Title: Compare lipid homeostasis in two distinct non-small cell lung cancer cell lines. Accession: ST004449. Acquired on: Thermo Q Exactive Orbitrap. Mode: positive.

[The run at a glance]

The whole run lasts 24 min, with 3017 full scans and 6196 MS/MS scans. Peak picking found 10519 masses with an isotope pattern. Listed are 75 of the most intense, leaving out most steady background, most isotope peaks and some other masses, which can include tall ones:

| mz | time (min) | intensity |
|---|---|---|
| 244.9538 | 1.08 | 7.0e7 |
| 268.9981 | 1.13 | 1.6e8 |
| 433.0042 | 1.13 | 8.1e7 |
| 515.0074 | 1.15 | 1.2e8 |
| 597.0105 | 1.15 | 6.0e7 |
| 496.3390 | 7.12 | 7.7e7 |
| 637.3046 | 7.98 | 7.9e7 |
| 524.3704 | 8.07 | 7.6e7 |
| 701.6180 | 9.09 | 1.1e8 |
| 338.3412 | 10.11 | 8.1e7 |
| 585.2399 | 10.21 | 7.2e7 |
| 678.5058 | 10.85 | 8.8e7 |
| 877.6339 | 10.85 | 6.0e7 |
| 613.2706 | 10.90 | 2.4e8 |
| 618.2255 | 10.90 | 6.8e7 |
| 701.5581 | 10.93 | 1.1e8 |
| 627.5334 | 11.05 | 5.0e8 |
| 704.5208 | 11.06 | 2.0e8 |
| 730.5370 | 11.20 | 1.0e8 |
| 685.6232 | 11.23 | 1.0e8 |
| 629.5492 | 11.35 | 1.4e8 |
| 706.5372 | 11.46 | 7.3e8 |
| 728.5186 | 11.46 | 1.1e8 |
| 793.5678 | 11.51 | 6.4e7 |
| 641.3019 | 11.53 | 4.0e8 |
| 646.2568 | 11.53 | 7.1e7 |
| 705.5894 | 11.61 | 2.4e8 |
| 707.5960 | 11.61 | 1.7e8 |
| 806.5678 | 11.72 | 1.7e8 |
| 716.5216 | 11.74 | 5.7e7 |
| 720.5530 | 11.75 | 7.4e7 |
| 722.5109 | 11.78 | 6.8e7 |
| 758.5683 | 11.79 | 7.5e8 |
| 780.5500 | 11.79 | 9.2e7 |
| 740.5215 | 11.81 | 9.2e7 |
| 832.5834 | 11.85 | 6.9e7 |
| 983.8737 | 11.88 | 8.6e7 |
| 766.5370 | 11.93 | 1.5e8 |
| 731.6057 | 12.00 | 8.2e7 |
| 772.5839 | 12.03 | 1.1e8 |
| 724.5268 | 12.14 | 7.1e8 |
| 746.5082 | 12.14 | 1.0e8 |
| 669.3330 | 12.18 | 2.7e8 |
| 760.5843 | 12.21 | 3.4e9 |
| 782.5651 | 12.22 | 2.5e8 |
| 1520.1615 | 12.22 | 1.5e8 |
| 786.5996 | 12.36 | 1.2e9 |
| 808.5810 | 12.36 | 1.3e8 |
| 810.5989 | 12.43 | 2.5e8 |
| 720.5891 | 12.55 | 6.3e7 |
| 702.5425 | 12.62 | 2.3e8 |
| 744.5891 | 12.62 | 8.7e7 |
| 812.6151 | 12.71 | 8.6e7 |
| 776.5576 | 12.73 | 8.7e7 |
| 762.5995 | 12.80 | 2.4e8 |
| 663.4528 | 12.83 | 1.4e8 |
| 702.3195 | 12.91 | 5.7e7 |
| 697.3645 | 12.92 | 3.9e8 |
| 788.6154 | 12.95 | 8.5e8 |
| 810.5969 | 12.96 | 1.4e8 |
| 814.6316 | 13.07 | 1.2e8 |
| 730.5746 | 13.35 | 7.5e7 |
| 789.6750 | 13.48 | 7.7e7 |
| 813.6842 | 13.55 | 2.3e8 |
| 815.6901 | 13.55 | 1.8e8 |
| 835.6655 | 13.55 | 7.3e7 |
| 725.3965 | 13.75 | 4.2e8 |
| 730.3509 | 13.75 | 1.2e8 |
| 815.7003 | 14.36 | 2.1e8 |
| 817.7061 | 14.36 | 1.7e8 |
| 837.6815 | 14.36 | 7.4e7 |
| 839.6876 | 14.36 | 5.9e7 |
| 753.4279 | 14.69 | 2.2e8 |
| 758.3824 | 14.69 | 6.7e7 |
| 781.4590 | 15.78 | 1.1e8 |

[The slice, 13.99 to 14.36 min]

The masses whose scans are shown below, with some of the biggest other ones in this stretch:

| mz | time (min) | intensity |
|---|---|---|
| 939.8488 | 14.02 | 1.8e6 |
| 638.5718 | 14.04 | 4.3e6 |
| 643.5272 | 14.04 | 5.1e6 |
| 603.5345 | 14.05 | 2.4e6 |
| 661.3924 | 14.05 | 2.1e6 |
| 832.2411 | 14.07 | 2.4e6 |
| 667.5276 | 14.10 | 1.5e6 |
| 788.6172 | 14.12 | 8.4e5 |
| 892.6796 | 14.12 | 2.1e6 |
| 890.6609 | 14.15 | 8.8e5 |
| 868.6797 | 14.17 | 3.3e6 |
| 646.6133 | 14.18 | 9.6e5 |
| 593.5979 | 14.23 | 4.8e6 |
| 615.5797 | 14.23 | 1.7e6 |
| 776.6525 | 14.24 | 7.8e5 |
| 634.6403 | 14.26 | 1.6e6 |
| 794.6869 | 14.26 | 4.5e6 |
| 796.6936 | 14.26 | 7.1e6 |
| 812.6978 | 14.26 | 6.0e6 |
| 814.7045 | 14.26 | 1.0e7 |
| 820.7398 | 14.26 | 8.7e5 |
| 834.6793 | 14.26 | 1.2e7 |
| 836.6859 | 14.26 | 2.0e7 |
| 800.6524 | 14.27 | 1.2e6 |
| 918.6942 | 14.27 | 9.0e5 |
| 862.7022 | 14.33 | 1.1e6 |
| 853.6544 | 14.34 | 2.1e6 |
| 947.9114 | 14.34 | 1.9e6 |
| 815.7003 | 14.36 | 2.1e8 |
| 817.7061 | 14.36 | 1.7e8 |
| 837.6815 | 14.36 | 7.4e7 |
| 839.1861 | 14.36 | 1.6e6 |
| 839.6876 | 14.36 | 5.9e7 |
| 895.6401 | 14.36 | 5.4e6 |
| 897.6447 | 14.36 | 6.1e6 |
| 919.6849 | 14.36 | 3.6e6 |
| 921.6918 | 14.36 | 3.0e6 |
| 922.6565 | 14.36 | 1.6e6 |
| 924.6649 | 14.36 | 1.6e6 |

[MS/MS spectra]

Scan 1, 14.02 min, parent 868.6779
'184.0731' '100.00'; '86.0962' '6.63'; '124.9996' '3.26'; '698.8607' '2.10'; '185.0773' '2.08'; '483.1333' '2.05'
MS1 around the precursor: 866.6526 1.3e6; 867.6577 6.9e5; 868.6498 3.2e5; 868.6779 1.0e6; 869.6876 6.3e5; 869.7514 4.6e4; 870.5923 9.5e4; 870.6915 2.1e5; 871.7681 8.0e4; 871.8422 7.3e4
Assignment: phosphatidylcholine; PC 42:3; C50H94NO8P; [M+H]+. Sum composition; the individual chains are not resolved.
Annotated peaks:
m/z 86.0962 C5H12N+
m/z 184.0731 C5H15NO4P+

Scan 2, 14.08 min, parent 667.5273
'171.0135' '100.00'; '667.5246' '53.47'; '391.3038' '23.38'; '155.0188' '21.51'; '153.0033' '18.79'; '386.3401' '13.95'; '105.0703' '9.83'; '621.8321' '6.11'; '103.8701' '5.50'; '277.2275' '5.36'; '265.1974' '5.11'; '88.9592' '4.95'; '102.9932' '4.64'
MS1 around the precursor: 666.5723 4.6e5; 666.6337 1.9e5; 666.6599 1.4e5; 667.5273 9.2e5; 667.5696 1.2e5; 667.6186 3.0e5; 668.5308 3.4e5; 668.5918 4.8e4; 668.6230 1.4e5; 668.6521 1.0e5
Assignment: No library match. Formula candidates: C36H76O8P+, score 0.76. If right, neutral C36H75O8P, [M+H]+. By mass alone: 105.0703 C8H9+.

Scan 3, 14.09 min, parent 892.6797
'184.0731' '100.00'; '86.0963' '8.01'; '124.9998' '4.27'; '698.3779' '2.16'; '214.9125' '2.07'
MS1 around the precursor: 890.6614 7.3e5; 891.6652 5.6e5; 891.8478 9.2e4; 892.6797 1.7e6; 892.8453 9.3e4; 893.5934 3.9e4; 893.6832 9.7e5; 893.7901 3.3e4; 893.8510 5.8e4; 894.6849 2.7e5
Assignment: [M+H]+ of PC 44:5, C52H94NO8P (rule-based lipid annotation). Sum composition; the individual chains are not resolved.
Annotated peaks:
m/z 86.0963 C5H12N+
m/z 124.9998 C2H6O4P+
m/z 184.0731 C5H15NO4P+

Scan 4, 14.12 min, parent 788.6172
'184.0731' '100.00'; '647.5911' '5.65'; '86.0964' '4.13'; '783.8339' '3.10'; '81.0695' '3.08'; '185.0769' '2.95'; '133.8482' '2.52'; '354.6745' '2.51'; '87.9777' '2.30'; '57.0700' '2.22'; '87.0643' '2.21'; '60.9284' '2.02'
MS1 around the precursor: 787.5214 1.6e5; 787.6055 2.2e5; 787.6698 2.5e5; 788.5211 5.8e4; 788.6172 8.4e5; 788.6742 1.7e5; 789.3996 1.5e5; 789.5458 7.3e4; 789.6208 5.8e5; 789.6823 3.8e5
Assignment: The ion is C44H87NO8P+. Estimated probability 0.99. Likely class: Glycerophospholipids.
Annotated peaks:
m/z 86.0964 C5H12N+
m/z 184.0731 C5H15NO4P+

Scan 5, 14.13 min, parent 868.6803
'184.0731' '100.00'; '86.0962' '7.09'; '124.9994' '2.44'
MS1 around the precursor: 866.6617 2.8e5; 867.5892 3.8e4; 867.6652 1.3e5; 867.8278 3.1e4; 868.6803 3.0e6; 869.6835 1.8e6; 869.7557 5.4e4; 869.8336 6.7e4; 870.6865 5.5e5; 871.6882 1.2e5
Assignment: Level 3: PC 42:3 | C50H94NO8P | [M+H]+. Sum composition; the individual chains are not resolved.
Annotated peaks:
m/z 86.0962 C5H12N+
m/z 184.0731 C5H15NO4P+

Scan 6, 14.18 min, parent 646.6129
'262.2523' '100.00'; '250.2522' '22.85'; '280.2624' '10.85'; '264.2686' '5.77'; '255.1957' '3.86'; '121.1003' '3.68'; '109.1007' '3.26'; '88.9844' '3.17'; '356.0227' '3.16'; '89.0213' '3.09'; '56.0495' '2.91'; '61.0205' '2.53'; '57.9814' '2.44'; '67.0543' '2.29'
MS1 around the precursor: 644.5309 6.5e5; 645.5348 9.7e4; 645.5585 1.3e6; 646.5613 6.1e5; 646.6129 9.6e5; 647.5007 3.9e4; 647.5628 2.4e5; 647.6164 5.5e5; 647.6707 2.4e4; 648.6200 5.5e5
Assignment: C42H80NO3+; most likely C42H79NO3 as [M+H]+. No structure assigned. Estimated probability 0.95. Likely class: Fatty Acyls.
Annotated peaks:
m/z 250.2522 C17H32N+
m/z 262.2523 C18H32N+
m/z 264.2686 C18H34N+
m/z 280.2624 C18H34NO+

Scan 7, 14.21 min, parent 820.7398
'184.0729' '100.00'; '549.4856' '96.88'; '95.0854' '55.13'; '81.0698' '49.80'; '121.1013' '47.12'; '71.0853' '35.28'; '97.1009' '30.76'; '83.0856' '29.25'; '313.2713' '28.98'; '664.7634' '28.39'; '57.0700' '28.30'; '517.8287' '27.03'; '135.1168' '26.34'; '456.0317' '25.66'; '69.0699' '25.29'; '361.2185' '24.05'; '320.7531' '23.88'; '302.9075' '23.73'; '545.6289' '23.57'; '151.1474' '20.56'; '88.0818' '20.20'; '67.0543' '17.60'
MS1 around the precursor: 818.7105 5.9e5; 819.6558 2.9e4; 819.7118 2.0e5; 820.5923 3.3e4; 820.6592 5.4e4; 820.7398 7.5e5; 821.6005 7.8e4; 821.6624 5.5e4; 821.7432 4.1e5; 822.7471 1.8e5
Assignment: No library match. No confident formula. By mass alone: 151.1474 C11H19+, 135.1168 C10H15+, 121.1013 C9H13+, 97.1009 C7H13+, 95.0854 C7H11+, 83.0856 C6H11+, 81.0698 C6H9+, 71.0853 C5H11+, 69.0699 C5H9+, 67.0543 C5H7+, 57.0700 C4H9+.

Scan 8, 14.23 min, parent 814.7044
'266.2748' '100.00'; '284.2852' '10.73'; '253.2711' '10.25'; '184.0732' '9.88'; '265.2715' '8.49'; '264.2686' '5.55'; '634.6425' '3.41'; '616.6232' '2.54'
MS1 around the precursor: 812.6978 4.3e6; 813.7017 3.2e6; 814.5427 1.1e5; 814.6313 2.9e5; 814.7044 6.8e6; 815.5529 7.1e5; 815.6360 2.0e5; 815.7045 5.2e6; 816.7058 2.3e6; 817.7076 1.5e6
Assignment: Tentative composition C48H94NO8+. The selected precursor is its M+2 isotope peak.

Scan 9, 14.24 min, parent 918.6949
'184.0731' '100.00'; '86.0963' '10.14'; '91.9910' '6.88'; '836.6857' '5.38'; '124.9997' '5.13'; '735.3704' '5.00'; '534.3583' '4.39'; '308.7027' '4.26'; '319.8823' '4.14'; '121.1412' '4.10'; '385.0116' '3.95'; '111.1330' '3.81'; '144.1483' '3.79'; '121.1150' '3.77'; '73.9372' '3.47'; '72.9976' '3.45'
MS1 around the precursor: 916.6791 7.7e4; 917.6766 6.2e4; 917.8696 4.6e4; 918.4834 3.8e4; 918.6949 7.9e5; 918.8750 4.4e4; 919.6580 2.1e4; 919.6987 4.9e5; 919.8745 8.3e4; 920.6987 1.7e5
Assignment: Level 3: PC 46:6 | C54H96NO8P | [M+H]+.
Annotated peaks:
m/z 86.0963 C5H12N+
m/z 124.9997 C2H6O4P+
m/z 184.0731 C5H15NO4P+
m/z 836.6857 C50H95NO6P+ loss of C4H2O2

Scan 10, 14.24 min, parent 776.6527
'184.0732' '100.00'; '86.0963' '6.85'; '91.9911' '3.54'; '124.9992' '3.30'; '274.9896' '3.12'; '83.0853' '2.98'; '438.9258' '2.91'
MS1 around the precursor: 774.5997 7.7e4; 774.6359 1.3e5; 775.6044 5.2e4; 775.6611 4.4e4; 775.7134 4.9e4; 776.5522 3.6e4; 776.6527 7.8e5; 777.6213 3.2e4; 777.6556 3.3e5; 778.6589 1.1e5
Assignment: Lipid: PC O-36:0 (C44H90NO7P, [M+H]+). Sum composition; the individual chains are not resolved.
Annotated peaks:
m/z 86.0963 C5H12N+
m/z 184.0732 C5H15NO4P+

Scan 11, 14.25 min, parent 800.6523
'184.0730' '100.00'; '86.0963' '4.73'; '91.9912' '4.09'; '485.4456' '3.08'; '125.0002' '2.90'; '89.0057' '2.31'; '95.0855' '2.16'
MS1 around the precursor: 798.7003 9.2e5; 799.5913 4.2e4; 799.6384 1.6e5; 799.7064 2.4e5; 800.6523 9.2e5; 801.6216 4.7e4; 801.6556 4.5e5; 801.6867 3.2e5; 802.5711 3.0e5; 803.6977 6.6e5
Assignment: Lipid: PC O-38:2 (C46H90NO7P, [M+H]+). Only the total of carbons and double bonds is known.
Annotated peaks:
m/z 86.0963 C5H12N+
m/z 184.0730 C5H15NO4P+

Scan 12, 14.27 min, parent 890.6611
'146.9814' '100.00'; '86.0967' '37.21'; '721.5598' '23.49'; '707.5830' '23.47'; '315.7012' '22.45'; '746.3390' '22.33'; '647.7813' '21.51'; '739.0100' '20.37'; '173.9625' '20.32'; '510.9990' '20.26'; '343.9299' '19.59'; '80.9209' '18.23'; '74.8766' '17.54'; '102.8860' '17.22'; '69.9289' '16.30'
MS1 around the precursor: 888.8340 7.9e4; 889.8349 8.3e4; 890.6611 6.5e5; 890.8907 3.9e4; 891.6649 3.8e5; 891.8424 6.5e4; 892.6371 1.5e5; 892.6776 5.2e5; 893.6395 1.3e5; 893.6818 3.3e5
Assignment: This mass peaks at the same time as that of scan 1, and the two masses fit one molecule, C50H94NO8P, as [M+H]+ there and [M+Na]+ here. So this ion is probably C50H94NNaO8P+.

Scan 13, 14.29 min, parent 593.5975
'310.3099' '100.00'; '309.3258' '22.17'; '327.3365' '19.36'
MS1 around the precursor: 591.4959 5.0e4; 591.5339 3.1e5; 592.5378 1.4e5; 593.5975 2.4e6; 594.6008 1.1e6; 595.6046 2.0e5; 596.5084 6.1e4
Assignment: [M+H]+ of C38H76N2O2; probably CCCCCCCCCCCCCCCCCC(=O)NCCNC(=O)CCCCCCCCCCCCCCCCC or a near isomer. Estimated probability 0.75. Likely class: Fatty Acyls.
Annotated peaks:
m/z 309.3258 C20H41N2+
m/z 310.3099 C20H40NO+
m/z 327.3365 C20H43N2O+

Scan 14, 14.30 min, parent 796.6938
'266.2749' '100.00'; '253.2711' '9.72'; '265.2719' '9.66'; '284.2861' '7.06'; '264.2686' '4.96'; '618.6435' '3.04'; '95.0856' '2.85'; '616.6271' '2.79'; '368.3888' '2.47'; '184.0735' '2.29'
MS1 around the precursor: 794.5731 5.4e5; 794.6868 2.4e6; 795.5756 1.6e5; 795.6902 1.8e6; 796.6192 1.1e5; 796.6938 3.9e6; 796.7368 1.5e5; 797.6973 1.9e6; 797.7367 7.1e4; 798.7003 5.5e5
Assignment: Tentative composition C48H92NO7+. The selected precursor is its M+2 isotope peak.

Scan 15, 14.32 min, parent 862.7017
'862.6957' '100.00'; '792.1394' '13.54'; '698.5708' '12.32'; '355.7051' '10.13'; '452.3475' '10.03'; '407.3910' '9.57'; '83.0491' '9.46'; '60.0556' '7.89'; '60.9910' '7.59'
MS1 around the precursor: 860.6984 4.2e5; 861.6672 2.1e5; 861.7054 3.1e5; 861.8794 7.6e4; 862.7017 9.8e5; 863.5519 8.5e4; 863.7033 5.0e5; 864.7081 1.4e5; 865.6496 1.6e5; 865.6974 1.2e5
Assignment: Tentative composition C50H98NNaO6P+. Another ion of the same compound would help confirm this.

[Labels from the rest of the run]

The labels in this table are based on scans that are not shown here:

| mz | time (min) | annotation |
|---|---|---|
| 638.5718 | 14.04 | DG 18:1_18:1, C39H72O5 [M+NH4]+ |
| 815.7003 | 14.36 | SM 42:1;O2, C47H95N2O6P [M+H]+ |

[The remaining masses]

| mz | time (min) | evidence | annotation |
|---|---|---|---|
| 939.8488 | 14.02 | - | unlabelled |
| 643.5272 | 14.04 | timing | probably [M+Na]+ of the molecule that gives 638.5718 (DG 18:1_18:1) |
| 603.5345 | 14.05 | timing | probably [M+H-H2O]+ of the molecule that gives 638.5718 (DG 18:1_18:1) |
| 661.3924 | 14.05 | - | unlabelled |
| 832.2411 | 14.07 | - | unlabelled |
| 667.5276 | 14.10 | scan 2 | unlabelled |
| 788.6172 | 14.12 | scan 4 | C44H87NO8P+ |
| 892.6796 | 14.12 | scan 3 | PC 44:5, C52H94NO8P [M+H]+ |
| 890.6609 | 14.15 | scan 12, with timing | probably [M+Na]+ of the molecule that gives 868.6797 (PC 42:3) |
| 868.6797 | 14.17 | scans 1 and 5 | PC 42:3, C50H94NO8P [M+H]+ |
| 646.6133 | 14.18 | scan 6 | probably C42H79NO3 [M+H]+ |
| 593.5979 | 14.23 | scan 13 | likely CCCCCCCCCCCCCCCCCC(=O)NCCNC(=O)CCCCCCCCCCCCCCCCC or an isomer, C38H76N2O2 [M+H]+, usually a lab contaminant |
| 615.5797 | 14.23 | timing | probably [M+Na]+ of the molecule that gives 593.5979 (C38H76N2O2), usually a lab contaminant |
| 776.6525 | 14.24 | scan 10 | PC O-36:0, C44H90NO7P [M+H]+ |
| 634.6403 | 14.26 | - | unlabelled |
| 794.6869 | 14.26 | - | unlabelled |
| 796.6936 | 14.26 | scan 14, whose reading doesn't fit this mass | unlabelled |
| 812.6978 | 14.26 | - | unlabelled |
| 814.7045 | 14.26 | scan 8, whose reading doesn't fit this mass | unlabelled |
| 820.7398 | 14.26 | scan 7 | unlabelled |
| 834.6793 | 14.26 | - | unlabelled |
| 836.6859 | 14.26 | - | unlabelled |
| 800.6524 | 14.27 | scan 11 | PC O-38:2, C46H90NO7P [M+H]+ |
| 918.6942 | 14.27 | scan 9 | PC 46:6, C54H96NO8P [M+H]+ |
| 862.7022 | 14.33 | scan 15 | tentatively C50H98NNaO6P+ |
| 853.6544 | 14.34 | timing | probably [M+K]+ of the molecule that gives 815.7003 (SM 42:1;O2) |
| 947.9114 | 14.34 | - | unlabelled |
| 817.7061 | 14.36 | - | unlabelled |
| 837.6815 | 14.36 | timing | probably [M+Na]+ of the molecule that gives 815.7003 (SM 42:1;O2) |
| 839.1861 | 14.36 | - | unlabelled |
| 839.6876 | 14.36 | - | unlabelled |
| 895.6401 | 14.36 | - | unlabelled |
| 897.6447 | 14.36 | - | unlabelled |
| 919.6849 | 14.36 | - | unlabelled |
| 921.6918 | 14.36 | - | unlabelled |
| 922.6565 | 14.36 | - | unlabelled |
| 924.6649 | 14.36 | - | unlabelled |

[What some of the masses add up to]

- At 14.04 min, 3 masses probably come from one molecule, DG 18:1_18:1 (C39H72O5): 638.5718 [M+NH4]+, 643.5272 [M+Na]+ and 603.5345 [M+H-H2O]+.
- At 14.17 min, 2 masses probably come from one molecule, PC 42:3 (C50H94NO8P): 868.6797 [M+H]+ and 890.6609 [M+Na]+.
- At 14.23 min, 2 masses probably come from one molecule, likely CCCCCCCCCCCCCCCCCC(=O)NCCNC(=O)CCCCCCCCCCCCCCCCC or an isomer (C38H76N2O2), usually a lab contaminant: 593.5979 [M+H]+ and 615.5797 [M+Na]+.
- At 14.36 min, 3 masses probably come from one molecule, SM 42:1;O2 (C47H95N2O6P): 815.7003 [M+H]+, 837.6815 [M+Na]+ and 853.6544 [M+K]+.